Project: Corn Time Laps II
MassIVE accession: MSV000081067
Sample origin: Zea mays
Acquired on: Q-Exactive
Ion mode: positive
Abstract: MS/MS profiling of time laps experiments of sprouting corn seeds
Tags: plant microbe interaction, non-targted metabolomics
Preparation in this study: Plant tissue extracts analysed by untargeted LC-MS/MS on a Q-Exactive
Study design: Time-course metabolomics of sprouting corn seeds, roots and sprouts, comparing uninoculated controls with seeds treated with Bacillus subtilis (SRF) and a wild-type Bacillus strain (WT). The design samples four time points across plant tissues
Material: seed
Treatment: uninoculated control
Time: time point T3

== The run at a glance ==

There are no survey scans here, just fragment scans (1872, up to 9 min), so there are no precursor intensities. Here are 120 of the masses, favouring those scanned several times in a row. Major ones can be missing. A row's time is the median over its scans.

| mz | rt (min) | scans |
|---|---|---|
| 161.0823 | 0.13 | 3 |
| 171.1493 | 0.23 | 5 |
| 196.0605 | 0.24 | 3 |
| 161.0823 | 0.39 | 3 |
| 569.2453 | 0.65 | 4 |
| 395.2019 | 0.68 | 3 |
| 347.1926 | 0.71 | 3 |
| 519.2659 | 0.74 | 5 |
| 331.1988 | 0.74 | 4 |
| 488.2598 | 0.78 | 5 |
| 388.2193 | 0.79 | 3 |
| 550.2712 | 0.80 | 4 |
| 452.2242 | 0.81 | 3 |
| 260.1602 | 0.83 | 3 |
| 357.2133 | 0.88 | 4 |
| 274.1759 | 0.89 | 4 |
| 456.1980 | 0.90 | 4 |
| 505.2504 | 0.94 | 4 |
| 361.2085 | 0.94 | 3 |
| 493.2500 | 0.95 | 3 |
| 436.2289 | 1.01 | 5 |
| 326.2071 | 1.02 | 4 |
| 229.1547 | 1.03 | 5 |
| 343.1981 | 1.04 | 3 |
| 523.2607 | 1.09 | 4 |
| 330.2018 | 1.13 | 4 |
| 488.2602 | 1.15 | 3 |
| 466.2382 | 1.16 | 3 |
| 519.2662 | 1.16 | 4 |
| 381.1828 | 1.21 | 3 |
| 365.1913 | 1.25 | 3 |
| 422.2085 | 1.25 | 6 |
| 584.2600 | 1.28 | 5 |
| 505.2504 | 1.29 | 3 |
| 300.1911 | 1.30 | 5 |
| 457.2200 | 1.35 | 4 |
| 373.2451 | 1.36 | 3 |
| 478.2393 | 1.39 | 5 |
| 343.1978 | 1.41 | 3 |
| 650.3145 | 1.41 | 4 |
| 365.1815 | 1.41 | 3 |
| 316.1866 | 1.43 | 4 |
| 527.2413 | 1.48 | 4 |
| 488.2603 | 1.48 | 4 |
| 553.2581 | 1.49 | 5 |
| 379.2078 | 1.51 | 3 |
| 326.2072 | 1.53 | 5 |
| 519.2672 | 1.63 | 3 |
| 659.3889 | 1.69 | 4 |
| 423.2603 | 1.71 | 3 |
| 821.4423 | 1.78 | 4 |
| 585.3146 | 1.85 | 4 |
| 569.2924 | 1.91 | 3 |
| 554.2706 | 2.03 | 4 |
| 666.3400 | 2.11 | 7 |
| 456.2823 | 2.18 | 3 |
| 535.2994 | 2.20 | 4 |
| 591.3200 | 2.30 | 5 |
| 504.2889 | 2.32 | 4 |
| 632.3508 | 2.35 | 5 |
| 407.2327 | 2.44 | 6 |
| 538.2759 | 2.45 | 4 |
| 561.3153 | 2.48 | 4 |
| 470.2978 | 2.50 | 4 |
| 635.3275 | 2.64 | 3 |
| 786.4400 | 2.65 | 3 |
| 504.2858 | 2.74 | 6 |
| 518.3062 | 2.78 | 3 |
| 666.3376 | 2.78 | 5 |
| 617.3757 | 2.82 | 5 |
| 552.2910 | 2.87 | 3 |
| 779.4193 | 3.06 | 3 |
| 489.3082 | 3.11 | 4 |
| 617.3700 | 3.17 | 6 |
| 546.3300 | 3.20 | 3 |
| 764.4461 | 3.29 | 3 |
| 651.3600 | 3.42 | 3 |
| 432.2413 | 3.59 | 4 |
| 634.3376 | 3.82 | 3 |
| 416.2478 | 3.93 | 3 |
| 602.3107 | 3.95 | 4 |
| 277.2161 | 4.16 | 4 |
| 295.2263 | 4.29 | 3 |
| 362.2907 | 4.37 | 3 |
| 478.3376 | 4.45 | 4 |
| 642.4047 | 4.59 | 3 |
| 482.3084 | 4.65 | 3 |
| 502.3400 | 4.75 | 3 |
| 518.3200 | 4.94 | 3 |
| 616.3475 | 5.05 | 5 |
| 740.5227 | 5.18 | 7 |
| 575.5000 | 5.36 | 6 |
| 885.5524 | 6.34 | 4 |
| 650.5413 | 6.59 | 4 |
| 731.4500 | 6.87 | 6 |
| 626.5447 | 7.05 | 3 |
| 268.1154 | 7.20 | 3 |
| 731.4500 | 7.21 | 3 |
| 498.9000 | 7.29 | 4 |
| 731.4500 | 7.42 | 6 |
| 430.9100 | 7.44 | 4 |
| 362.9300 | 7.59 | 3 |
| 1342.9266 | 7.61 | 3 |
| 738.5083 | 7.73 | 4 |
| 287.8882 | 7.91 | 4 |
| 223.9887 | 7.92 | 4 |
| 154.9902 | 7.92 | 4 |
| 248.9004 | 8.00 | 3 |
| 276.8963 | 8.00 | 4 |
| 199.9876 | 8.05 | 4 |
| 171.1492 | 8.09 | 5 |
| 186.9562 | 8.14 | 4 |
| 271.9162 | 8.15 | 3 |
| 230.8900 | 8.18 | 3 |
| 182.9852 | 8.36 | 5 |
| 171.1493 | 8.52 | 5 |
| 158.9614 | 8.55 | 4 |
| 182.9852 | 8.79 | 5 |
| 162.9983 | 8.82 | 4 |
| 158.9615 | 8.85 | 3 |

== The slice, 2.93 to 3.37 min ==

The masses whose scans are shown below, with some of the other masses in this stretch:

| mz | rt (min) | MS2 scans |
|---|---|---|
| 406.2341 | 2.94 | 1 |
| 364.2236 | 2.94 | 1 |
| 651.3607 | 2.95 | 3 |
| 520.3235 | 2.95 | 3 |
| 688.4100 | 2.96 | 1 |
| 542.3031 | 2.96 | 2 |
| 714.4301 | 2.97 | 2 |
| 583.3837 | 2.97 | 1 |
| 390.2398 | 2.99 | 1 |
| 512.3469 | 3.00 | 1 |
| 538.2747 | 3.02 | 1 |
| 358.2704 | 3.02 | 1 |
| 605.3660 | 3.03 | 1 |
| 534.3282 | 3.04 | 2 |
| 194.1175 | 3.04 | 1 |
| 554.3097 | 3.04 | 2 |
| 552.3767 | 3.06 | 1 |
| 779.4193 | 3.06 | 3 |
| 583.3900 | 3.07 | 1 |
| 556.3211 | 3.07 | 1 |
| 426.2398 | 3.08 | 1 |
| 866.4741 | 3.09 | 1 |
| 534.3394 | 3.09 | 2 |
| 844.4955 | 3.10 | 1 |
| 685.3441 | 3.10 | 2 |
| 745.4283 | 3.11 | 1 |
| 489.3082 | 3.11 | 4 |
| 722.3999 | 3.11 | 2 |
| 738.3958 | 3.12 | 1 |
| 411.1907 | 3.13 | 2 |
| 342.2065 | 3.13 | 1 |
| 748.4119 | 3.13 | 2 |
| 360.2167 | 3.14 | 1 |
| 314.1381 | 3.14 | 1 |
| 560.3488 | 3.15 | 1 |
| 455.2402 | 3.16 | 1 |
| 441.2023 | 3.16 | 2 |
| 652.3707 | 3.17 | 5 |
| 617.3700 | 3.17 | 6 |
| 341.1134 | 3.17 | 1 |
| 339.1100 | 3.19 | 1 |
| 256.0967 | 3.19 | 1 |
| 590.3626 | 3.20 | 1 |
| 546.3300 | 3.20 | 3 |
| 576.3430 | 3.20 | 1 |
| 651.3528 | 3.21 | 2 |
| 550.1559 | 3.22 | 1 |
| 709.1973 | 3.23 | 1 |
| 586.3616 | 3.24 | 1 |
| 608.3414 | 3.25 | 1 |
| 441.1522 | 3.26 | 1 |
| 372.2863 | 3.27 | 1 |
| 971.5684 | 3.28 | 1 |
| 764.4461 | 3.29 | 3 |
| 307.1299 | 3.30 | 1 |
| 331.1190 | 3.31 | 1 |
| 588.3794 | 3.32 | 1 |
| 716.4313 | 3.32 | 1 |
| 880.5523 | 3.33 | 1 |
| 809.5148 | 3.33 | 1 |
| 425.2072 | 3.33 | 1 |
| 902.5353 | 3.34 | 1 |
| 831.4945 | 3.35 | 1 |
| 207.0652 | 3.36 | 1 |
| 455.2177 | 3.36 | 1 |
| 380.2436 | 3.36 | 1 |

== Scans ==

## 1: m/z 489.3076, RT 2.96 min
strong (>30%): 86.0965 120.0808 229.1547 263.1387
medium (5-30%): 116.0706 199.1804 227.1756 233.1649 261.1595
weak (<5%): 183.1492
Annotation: Best ion formula, uncertain: C26H41N4O5+. (p = 0.86).
Annotated peaks: m/z 86.0965 C5H12N+ | m/z 116.0706 C5H10NO2+ | m/z 120.0808 C8H10N+ | m/z 199.1804 C11H23N2O+ | m/z 227.1756 C12H23N2O2+ | m/z 229.1547 C11H21N2O3+ | m/z 233.1649 C14H21N2O+ | m/z 261.1595 C15H21N2O2+ | m/z 263.1387 C14H19N2O3+

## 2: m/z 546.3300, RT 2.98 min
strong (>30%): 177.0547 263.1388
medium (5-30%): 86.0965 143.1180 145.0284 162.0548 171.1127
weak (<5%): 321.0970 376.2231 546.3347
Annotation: Likely formula C28H43N5O6 ([M+H]+, ion C28H44N5O6+). A better scan would help confirm this. (p = 0.79).
Annotated peaks: m/z 86.0965 C5H12N+ | m/z 143.1180 C7H15N2O+ | m/z 145.0284 C9H5O2+ | m/z 162.0548 C9H8NO2+ | m/z 171.1127 C8H15N2O2+ | m/z 177.0547 C10H9O3+ | m/z 263.1388 C14H19N2O3+ | m/z 376.2231 C20H30N3O4+ | m/z 546.3347 C28H44N5O6+ (precursor)

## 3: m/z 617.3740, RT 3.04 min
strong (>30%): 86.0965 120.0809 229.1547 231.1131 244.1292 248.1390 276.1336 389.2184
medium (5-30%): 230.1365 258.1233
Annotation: By mass alone: 120.0809 C8H10N+, 86.0965 C5H12N+. Often a marker: 120.0809 (phenylalanine immonium), 86.0965 (leucine or isoleucine immonium); isomers are possible.

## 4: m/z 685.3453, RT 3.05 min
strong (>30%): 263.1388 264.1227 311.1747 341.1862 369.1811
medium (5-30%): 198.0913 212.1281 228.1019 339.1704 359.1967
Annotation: Unknown.

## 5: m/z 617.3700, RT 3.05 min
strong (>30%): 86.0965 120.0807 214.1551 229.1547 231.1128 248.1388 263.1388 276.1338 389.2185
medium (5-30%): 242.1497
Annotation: Best ion formula, uncertain: C31H49N6O7+. A better scan would help confirm this. (p = 0.52).
Annotated peaks: m/z 86.0965 C5H12N+ | m/z 120.0807 C8H10N+ | m/z 214.1551 C10H20N3O2+ | m/z 229.1547 C11H21N2O3+ | m/z 231.1128 C13H15N2O2+ | m/z 242.1497 C11H20N3O3+ | m/z 248.1388 C13H18N3O2+ | m/z 263.1388 C14H19N2O3+ | m/z 276.1338 C14H18N3O3+ | m/z 389.2185 C20H29N4O4+

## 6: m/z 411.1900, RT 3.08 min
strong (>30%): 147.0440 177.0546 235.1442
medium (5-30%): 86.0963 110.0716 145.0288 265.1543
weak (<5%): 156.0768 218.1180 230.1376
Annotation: [M+H]+ of C23H26N2O5, probably COc1cc(C=CC(=O)NCCCCNC(=O)C=Cc2ccc(O)cc2)ccc1O. (p = 0.71).
Annotated peaks: m/z 86.0963 C5H12N+ | m/z 145.0288 C9H5O2+ | m/z 147.0440 C9H7O2+ coumaroyl acylium | m/z 177.0546 C10H9O3+ feruloyl acylium | m/z 218.1180 C13H16NO2+ from *CCCCNC(=O)C=Cc1ccc(O)cc1 | m/z 230.1376 C11H20NO4+ | m/z 235.1442 C13H19N2O2+ from *NCCCCNC(=O)C=Cc1ccc(O)cc1 | m/z 265.1543 C14H21N2O3+
Possible structures for C23H26N2O5 [M+H]+ (probability): COc1cc(C=CC(=O)NCCCCNC(=O)C=Cc2ccc(O)cc2)ccc1O: 0.71 | Coumaroyl feruloylputrescine, COc1cc(C=CC(=O)N(CCCCN)C(=O)C=Cc2ccc(O)cc2)ccc1O: 0.04 | something else: 0.25

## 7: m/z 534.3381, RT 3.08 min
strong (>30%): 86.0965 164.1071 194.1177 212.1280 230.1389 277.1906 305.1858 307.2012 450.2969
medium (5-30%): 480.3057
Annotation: Neutral losses: 3 H2O to 480.3057. By mass alone: 86.0965 C5H12N+. Often a marker: 86.0965 (leucine or isoleucine immonium); isomers are possible.

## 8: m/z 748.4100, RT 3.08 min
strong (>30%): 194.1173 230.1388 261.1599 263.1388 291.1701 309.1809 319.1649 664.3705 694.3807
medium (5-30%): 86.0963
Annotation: Neutral losses: 3 H2O to 694.3807. By mass alone: 86.0963 C5H12N+. Often a marker: 86.0963 (leucine or isoleucine immonium); isomers are possible.

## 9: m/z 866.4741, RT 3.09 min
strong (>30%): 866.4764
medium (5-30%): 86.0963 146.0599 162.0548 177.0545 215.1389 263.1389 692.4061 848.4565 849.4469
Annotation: Likely formula C41H65N9O10 ([M+Na]+, ion C41H65N9NaO10+). This ion alone may not settle the call. (p = 0.84).
Annotated peaks: m/z 86.0963 C5H12N+ | m/z 146.0599 C9H8NO+ | m/z 162.0548 C9H8NO2+ | m/z 177.0545 C10H9O3+ | m/z 215.1389 C10H19N2O3+ | m/z 849.4469 C41H62N8NaO10+ | m/z 866.4764 C41H65N9NaO10+ (precursor)

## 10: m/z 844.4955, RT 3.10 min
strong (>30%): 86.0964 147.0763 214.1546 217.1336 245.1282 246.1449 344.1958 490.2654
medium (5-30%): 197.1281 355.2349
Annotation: Appears at about the same time as scan 9, and the two masses fit one molecule, C41H65N9O10, as [M+Na]+ there and [M+H]+ here. The ion is then C41H66N9O10+.
Annotated peaks: m/z 86.0964 C5H12N+ | m/z 147.0763 C5H11N2O3+ | m/z 197.1281 C10H17N2O2+ | m/z 214.1546 C10H20N3O2+ | m/z 217.1336 C13H17N2O+ | m/z 245.1282 C14H17N2O2+

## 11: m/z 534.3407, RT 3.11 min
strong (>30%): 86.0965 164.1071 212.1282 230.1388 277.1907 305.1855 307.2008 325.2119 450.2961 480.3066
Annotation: By mass alone: 86.0965 C5H12N+. Often a marker: 86.0965 (leucine or isoleucine immonium); isomers are possible.

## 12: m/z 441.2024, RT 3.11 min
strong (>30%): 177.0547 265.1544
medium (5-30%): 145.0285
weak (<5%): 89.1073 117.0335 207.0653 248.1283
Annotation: Tentative: Diferuloyl putrescine (C24H28N2O6, [M+H]+), COc1cc(C=CC(=O)NCCCCNC(=O)C=Cc2ccc(O)c(OC)c2)ccc1O, or a close isomer.
Annotated peaks: m/z 117.0335 C8H5O+ | m/z 145.0285 C9H5O2+ | m/z 177.0547 C10H9O3+ | m/z 248.1283 C14H18NO3+ | m/z 265.1544 C14H21N2O3+

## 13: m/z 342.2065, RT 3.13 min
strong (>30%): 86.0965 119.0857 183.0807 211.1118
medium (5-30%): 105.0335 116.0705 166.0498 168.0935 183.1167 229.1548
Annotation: Ion formula C21H28NO3+; adduct and structure open. (p = 0.99). Class: Carboxylic acids and derivatives.
Annotated peaks: m/z 86.0965 C5H12N+ | m/z 105.0335 C7H5O+ | m/z 116.0705 C5H10NO2+ | m/z 119.0857 C9H11+ | m/z 166.0498 C8H8NO3+ | m/z 168.0935 C13H12+• | m/z 183.0807 C13H11O+ | m/z 183.1167 C14H15+ | m/z 211.1118 C15H15O+

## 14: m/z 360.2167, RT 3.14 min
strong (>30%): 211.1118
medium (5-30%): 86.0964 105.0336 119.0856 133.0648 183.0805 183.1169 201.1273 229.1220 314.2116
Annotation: Best ion formula, uncertain: C21H30NO4+. (p = 0.81).
Annotated peaks: m/z 86.0964 C5H12N+ | m/z 105.0336 C7H5O+ | m/z 119.0856 C9H11+ | m/z 133.0648 C9H9O+ | m/z 183.0805 C13H11O+ | m/z 183.1169 C14H15+ | m/z 201.1273 C14H17O+ | m/z 211.1118 C15H15O+ | m/z 229.1220 C15H17O2+ | m/z 314.2116 C20H28NO2+

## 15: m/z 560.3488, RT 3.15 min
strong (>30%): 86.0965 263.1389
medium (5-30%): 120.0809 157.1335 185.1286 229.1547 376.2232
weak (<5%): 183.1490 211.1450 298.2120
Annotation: Likely formula C29H45N5O6 ([M+H]+, ion C29H46N5O6+). (p = 0.96).
Annotated peaks: m/z 86.0965 C5H12N+ | m/z 120.0809 C8H10N+ | m/z 157.1335 C8H17N2O+ | m/z 183.1490 C10H19N2O+ | m/z 185.1286 C9H17N2O2+ | m/z 229.1547 C11H21N2O3+ | m/z 263.1389 C14H19N2O3+ | m/z 376.2232 C20H30N3O4+

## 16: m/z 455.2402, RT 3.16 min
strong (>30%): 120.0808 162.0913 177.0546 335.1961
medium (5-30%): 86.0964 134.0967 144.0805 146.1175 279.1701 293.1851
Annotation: Likely formula C22H34N2O8 ([M+H]+, ion C22H35N2O8+). (p = 0.77).
Annotated peaks: m/z 86.0964 C5H12N+ | m/z 120.0808 C8H10N+ | m/z 134.0967 C9H12N+ | m/z 144.0805 C10H10N+ | m/z 146.1175 C7H16NO2+ | m/z 162.0913 C10H12NO+ | m/z 177.0546 C10H9O3+ | m/z 279.1701 C15H23N2O3+ | m/z 293.1851 C16H25N2O3+ | m/z 335.1961 C18H27N2O4+

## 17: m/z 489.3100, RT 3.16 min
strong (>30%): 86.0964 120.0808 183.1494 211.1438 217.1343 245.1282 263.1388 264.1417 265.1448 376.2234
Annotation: Likely formula C26H40N4O5 ([M+H]+, ion C26H41N4O5+). (p = 0.85). Class: Polypeptides. A better scan would help confirm this.
Annotated peaks: m/z 86.0964 C5H12N+ | m/z 120.0808 C8H10N+ | m/z 183.1494 C10H19N2O+ | m/z 211.1438 C11H19N2O2+ | m/z 217.1343 C13H17N2O+ | m/z 245.1282 C14H17N2O2+ | m/z 263.1388 C14H19N2O3+ | m/z 376.2234 C20H30N3O4+
Possible structures for C26H40N4O5 [M+H]+ (probability): CCC(C)C(N)C(=O)NC(Cc1ccccc1)C(=O)NC(C(=O)N1CCCC1C(=O)O)C(C)CC (in silico): 0.07 | CCC(C)C(N)C(=O)NC(Cc1ccccc1)C(=O)NC(CC(C)C)C(=O)N1CCCC1C(=O)O (in silico): 0.03 | something else: 0.90

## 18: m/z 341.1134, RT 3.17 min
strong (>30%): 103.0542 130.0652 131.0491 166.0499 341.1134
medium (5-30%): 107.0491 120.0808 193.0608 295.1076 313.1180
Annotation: C18H17N2O5+ fits the precursor's mass; [M+H]+ of C18H16N2O5. Structure not assigned.
Annotated peaks: m/z 103.0542 C8H7+ | m/z 107.0491 C7H7O+ | m/z 120.0808 C8H10N+ | m/z 130.0652 C9H8N+ | m/z 131.0491 C9H7O+ | m/z 166.0499 C8H8NO3+ | m/z 193.0608 C9H9N2O3+ | m/z 295.1076 C17H15N2O3+ | m/z 313.1180 C17H17N2O4+ | m/z 341.1134 C18H17N2O5+ (precursor)

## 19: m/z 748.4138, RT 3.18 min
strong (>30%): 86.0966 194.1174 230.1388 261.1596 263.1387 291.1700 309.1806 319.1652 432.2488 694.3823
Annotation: Neutral losses: 3 H2O to 694.3823. By mass alone: 86.0966 C5H12N+. Often a marker: 86.0966 (leucine or isoleucine immonium); isomers are possible.

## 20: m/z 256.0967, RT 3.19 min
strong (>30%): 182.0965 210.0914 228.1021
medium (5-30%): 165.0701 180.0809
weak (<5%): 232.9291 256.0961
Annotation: Likely formula C15H13NO3 ([M+H]+, ion C15H14NO3+). (p = 0.80).
Annotated peaks: m/z 165.0701 C13H9+ | m/z 180.0809 C13H10N+ | m/z 182.0965 C13H12N+ | m/z 210.0914 C14H12NO+ | m/z 228.1021 C14H14NO2+ | m/z 256.0961 C15H14NO3+ (precursor)
Possible structures for C15H13NO3 [M+H]+ (probability): O=Cc1ccc2n1C(Cc1ccccc1)C(=O)OC2: 0.31 | something else: 0.69

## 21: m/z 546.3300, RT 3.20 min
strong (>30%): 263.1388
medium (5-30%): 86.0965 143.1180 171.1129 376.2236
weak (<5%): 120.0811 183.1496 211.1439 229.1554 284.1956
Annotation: Likely formula C28H43N5O6 ([M+H]+, ion C28H44N5O6+). (p = 0.86).
Annotated peaks: m/z 86.0965 C5H12N+ | m/z 143.1180 C7H15N2O+ | m/z 171.1129 C8H15N2O2+ | m/z 229.1554 C11H21N2O3+ | m/z 263.1388 C14H19N2O3+ | m/z 376.2236 C20H30N3O4+

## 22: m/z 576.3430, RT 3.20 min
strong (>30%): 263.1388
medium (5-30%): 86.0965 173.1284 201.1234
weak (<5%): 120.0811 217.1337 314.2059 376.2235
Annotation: Likely formula C29H45N5O7 ([M+H]+, ion C29H46N5O7+). (p = 0.99).
Annotated peaks: m/z 86.0965 C5H12N+ | m/z 173.1284 C8H17N2O2+ | m/z 201.1234 C9H17N2O3+ | m/z 263.1388 C14H19N2O3+ | m/z 376.2235 C20H30N3O4+

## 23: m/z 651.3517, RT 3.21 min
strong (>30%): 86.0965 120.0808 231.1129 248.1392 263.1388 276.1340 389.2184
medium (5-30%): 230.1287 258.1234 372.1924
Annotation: Likely formula C34H46N6O7 ([M+H]+, ion C34H47N6O7+). (p = 0.99).
Annotated peaks: m/z 86.0965 C5H12N+ | m/z 120.0808 C8H10N+ | m/z 230.1287 C13H16N3O+ | m/z 231.1129 C13H15N2O2+ | m/z 248.1392 C13H18N3O2+ | m/z 258.1234 C14H16N3O2+ | m/z 263.1388 C14H19N2O3+ | m/z 276.1340 C14H18N3O3+ | m/z 372.1924 C20H26N3O4+ | m/z 389.2184 C20H29N4O4+

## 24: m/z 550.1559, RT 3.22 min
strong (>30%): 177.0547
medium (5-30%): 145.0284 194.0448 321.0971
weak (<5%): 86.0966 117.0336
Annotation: Likely formula C25H27NO13 ([M+H]+, ion C25H28NO13+). (p = 0.94).
Annotated peaks: m/z 145.0284 C9H5O2+ | m/z 177.0547 C10H9O3+ | m/z 194.0448 C9H8NO4+ | m/z 321.0971 C16H17O7+

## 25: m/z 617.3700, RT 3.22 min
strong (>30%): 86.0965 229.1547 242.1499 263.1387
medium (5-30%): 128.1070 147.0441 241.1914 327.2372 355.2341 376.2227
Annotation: Likely formula C31H48N6O7 ([M+H]+, ion C31H49N6O7+). (p = 0.84). Class: Polypeptides. A better scan would help confirm this.
Annotated peaks: m/z 86.0965 C5H12N+ | m/z 128.1070 C7H14NO+ | m/z 147.0441 C9H7O2+ | m/z 229.1547 C11H21N2O3+ | m/z 241.1914 C13H25N2O2+ | m/z 242.1499 C11H20N3O3+ | m/z 263.1387 C14H19N2O3+ | m/z 355.2341 C17H31N4O4+ | m/z 376.2227 C20H30N3O4+

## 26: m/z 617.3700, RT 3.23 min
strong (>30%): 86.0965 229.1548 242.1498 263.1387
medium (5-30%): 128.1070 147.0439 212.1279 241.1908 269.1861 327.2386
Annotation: Likely formula C31H48N6O7 ([M+H]+, ion C31H49N6O7+). A better scan would help confirm this. (p = 0.80).
Annotated peaks: m/z 86.0965 C5H12N+ | m/z 128.1070 C7H14NO+ | m/z 147.0439 C9H7O2+ | m/z 212.1279 C11H18NO3+ | m/z 229.1548 C11H21N2O3+ | m/z 241.1908 C13H25N2O2+ | m/z 242.1498 C11H20N3O3+ | m/z 263.1387 C14H19N2O3+ | m/z 269.1861 C14H25N2O3+ | m/z 327.2386 C16H31N4O3+

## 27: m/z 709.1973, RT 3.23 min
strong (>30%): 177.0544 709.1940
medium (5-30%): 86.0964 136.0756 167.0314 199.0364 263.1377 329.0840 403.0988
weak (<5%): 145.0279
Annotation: By mass alone: 86.0964 C5H12N+. Often a marker: 86.0964 (leucine or isoleucine immonium); isomers are possible.

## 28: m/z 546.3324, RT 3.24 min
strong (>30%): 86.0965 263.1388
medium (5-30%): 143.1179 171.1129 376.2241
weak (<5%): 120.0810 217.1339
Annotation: Likely formula C28H43N5O6 ([M+H]+, ion C28H44N5O6+). (p = 0.86).
Annotated peaks: m/z 86.0965 C5H12N+ | m/z 143.1179 C7H15N2O+ | m/z 171.1129 C8H15N2O2+ | m/z 263.1388 C14H19N2O3+ | m/z 376.2241 C20H30N3O4+

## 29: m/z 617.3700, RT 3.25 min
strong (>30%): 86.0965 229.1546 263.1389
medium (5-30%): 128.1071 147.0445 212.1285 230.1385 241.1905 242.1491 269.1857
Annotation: Best ion formula, uncertain: C31H49N6O7+. A better scan would help confirm this. (p = 0.78).
Annotated peaks: m/z 86.0965 C5H12N+ | m/z 128.1071 C7H14NO+ | m/z 147.0445 C9H7O2+ | m/z 212.1285 C11H18NO3+ | m/z 229.1546 C11H21N2O3+ | m/z 241.1905 C13H25N2O2+ | m/z 242.1491 C11H20N3O3+ | m/z 263.1389 C14H19N2O3+ | m/z 269.1857 C14H25N2O3+

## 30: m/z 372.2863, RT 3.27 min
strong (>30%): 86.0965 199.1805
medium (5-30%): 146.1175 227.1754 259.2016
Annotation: Likely formula C19H37N3O4 ([M+H]+, ion C19H38N3O4+). (p = 0.99).
Annotated peaks: m/z 86.0965 C5H12N+ | m/z 146.1175 C7H16NO2+ | m/z 199.1805 C11H23N2O+ | m/z 227.1754 C12H23N2O2+ | m/z 259.2016 C13H27N2O3+

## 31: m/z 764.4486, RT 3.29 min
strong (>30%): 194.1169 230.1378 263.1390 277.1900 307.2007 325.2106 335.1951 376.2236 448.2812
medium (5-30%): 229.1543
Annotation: Not annotated.

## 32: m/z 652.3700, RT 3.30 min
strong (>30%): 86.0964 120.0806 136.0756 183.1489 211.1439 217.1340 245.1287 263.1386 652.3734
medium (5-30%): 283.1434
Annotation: Likely formula C35H49N5O7 ([M+H]+, ion C35H50N5O7+). (p = 0.84).
Annotated peaks: m/z 86.0964 C5H12N+ | m/z 120.0806 C8H10N+ | m/z 136.0756 C8H10NO+ | m/z 183.1489 C10H19N2O+ | m/z 211.1439 C11H19N2O2+ | m/z 217.1340 C13H17N2O+ | m/z 245.1287 C14H17N2O2+ | m/z 263.1386 C14H19N2O3+ | m/z 283.1434 C17H19N2O2+ | m/z 652.3734 C35H50N5O7+ (precursor)
Possible structures for C35H49N5O7 [M+H]+ (probability): CC(C)CC(NC(=O)C(N)Cc1ccc(O)cc1)C(=O)NC(CC(C)C)C(=O)N1CCCC1C(=O)NC(Cc1ccccc1)C(=O)O (in silico): 0.05 | CCC(C)C(NC(=O)C(N)Cc1ccc(O)cc1)C(=O)NC(CC(C)C)C(=O)N1CCCC1C(=O)NC(Cc1ccccc1)C(=O)O (in silico): 0.04 | CCC(C)C(NC(=O)C(N)Cc1ccc(O)cc1)C(=O)NC(C(=O)N1CCCC1C(=O)NC(Cc1ccccc1)C(=O)O)C(C)CC (in silico): 0.03 | something else: 0.88

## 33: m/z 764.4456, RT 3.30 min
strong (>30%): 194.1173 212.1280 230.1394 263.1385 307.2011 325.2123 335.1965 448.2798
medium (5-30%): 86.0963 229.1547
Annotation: By mass alone: 86.0963 C5H12N+. Often a marker: 86.0963 (leucine or isoleucine immonium); isomers are possible.

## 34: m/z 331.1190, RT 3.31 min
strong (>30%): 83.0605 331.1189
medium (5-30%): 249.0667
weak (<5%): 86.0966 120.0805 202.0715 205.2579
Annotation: Tentatively Auranthine, O=C1NC2CCc3nc4ccccc4c(=O)n3C2=Nc2ccccc21 (C19H14N4O2, [M+H]+). (p = 0.58). Class: Benzodiazepines.
Annotated peaks: m/z 83.0605 C4H7N2+ | m/z 249.0667 C15H9N2O2+ | m/z 331.1189 C19H15N4O2+ (precursor)
Possible structures for C19H14N4O2 [M+H]+ (probability): Auranthine, O=C1NC2CCc3nc4ccccc4c(=O)n3C2=Nc2ccccc21: 0.58 | Cn1cncc1C1(O)c2ccccc2-n2c1nc1ccccc1c2=O (in silico): 0.03 | N#CCCC1NC(=O)c2ccccc2-n2c1nc1ccccc1c2=O: 0.03 | something else: 0.36

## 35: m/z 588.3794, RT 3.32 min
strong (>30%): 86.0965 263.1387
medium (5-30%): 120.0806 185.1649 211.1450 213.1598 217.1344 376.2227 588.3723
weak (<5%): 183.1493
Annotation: By mass alone: 120.0806 C8H10N+, 86.0965 C5H12N+. Often a marker: 86.0965 (leucine or isoleucine immonium); isomers are possible.

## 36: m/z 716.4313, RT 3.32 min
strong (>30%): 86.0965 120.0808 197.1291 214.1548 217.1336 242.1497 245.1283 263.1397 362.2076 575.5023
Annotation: By mass alone: 120.0808 C8H10N+, 86.0965 C5H12N+. Often a marker: 120.0808 (phenylalanine immonium), 86.0965 (leucine or isoleucine immonium); isomers are possible.

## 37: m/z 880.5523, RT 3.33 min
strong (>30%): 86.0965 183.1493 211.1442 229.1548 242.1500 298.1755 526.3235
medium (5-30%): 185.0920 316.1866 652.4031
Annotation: Best ion formula, uncertain: C42H74N9O11+. (p = 0.57).
Annotated peaks: m/z 86.0965 C5H12N+ | m/z 183.1493 C10H19N2O+ | m/z 185.0920 C8H13N2O3+ | m/z 211.1442 C11H19N2O2+ | m/z 229.1548 C11H21N2O3+ | m/z 242.1500 C11H20N3O3+

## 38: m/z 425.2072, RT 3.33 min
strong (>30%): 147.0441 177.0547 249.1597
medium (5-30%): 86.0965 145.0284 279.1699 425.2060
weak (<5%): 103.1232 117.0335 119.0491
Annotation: Likely formula C24H28N2O5 ([M+H]+, ion C24H29N2O5+). (p = 1.00).
Annotated peaks: m/z 86.0965 C5H12N+ | m/z 145.0284 C9H5O2+ | m/z 147.0441 C9H7O2+ | m/z 177.0547 C10H9O3+ | m/z 249.1597 C14H21N2O2+ | m/z 279.1699 C15H23N2O3+ | m/z 425.2060 C24H29N2O5+ (precursor)
Possible structures for C24H28N2O5 [M+H]+ (probability): COc1cc(C=CC(=O)NCCCCCNC(=O)C=Cc2ccc(O)cc2)ccc1O (in silico): 0.22 | something else: 0.78

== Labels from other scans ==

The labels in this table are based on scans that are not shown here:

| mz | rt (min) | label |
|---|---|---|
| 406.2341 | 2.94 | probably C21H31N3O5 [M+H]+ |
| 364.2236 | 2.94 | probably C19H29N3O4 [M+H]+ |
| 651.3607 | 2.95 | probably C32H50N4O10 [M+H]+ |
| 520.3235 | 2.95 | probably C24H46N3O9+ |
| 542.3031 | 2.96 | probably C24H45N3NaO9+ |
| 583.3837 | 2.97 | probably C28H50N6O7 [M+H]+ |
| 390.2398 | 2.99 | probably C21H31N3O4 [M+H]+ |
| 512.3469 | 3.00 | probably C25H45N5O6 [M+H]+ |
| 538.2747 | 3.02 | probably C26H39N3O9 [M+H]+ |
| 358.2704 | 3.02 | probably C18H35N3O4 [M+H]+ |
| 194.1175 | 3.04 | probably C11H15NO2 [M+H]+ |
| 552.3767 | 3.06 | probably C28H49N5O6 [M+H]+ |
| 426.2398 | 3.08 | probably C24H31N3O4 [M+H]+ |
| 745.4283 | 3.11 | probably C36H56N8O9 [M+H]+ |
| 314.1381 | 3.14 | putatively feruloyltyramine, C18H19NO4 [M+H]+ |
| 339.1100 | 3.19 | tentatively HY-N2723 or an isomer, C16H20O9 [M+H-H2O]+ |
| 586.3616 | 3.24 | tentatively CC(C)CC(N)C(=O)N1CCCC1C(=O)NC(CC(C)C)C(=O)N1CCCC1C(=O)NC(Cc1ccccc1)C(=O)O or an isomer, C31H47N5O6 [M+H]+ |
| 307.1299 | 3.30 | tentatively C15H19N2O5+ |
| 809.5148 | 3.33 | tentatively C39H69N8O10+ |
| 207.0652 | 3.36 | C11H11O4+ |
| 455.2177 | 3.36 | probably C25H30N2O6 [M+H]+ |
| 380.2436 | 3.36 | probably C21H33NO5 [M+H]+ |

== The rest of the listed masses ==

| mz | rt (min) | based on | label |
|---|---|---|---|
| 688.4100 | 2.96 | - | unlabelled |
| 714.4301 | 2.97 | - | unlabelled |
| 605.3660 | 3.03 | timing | probably [M+Na]+ of the molecule that gives 583.3837 (C28H50N6O7) |
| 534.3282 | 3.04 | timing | probably [M+Na]+ of the molecule that gives 512.3469 (C25H45N5O6) |
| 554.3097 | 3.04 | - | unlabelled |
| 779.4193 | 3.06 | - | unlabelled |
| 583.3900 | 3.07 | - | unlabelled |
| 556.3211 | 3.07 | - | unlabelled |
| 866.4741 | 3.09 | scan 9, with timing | probably [M+Na]+ of the molecule that gives 844.4955 (C41H65N9O10) |
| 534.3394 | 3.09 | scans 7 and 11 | unlabelled |
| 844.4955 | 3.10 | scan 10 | probably C41H65N9O10 [M+H]+ |
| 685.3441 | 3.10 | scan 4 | unlabelled |
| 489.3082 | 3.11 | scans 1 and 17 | probably C26H40N4O5 [M+H]+ |
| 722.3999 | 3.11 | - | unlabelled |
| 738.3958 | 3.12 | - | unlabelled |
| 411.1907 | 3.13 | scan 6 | likely COc1cc(C=CC(=O)NCCCCNC(=O)C=Cc2ccc(O)cc2)ccc1O, C23H26N2O5 [M+H]+ |
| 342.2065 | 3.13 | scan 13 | C21H28NO3+ |
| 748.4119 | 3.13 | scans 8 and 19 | unlabelled |
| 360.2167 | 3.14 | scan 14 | tentatively C21H30NO4+ |
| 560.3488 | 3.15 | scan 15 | probably C29H45N5O6 [M+H]+ |
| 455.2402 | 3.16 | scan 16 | probably C22H34N2O8 [M+H]+ |
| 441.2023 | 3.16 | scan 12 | tentatively Diferuloyl putrescine or an isomer, C24H28N2O6 [M+H]+ |
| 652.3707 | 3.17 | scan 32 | probably C35H49N5O7 [M+H]+ |
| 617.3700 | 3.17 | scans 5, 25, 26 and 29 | probably C31H48N6O7 [M+H]+ |
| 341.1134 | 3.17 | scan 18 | probably C18H16N2O5 [M+H]+ |
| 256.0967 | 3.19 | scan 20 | probably C15H13NO3 [M+H]+ |
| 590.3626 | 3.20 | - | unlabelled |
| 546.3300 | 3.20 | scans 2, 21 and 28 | probably C28H43N5O6 [M+H]+ |
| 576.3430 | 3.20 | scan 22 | probably C29H45N5O7 [M+H]+ |
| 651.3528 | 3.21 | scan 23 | probably C34H46N6O7 [M+H]+ |
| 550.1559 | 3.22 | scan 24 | probably C25H27NO13 [M+H]+ |
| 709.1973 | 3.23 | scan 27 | unlabelled |
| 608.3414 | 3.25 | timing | probably [M+Na]+ of the molecule that gives 586.3616 (C31H47N5O6) |
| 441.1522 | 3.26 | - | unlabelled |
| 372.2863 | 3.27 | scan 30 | probably C19H37N3O4 [M+H]+ |
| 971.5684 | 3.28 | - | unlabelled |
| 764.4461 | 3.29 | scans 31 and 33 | unlabelled |
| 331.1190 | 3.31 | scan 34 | tentatively Auranthine, C19H14N4O2 [M+H]+ |
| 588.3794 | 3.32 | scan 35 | unlabelled |
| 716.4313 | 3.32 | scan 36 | unlabelled |
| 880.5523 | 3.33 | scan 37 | tentatively C42H74N9O11+ |
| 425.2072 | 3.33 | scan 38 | probably C24H28N2O5 [M+H]+ |
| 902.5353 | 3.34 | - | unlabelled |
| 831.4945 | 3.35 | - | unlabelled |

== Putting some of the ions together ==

- At 2.97 min, 2 masses probably come from one molecule, C28H50N6O7: 583.3837 [M+H]+ and 605.3660 [M+Na]+.
- At 3.00 min, 2 masses probably come from one molecule, C25H45N5O6: 512.3469 [M+H]+ and 534.3282 [M+Na]+.
- At 3.10 min, 2 masses probably come from one molecule, C41H65N9O10: 844.4955 [M+H]+ and 866.4741 [M+Na]+.
- At 3.24 min, 2 masses probably come from one molecule, tentatively CC(C)CC(N)C(=O)N1CCCC1C(=O)NC(CC(C)C)C(=O)N1CCCC1C(=O)NC(Cc1ccccc1)C(=O)O or an isomer (C31H47N5O6): 586.3616 [M+H]+ and 608.3414 [M+Na]+.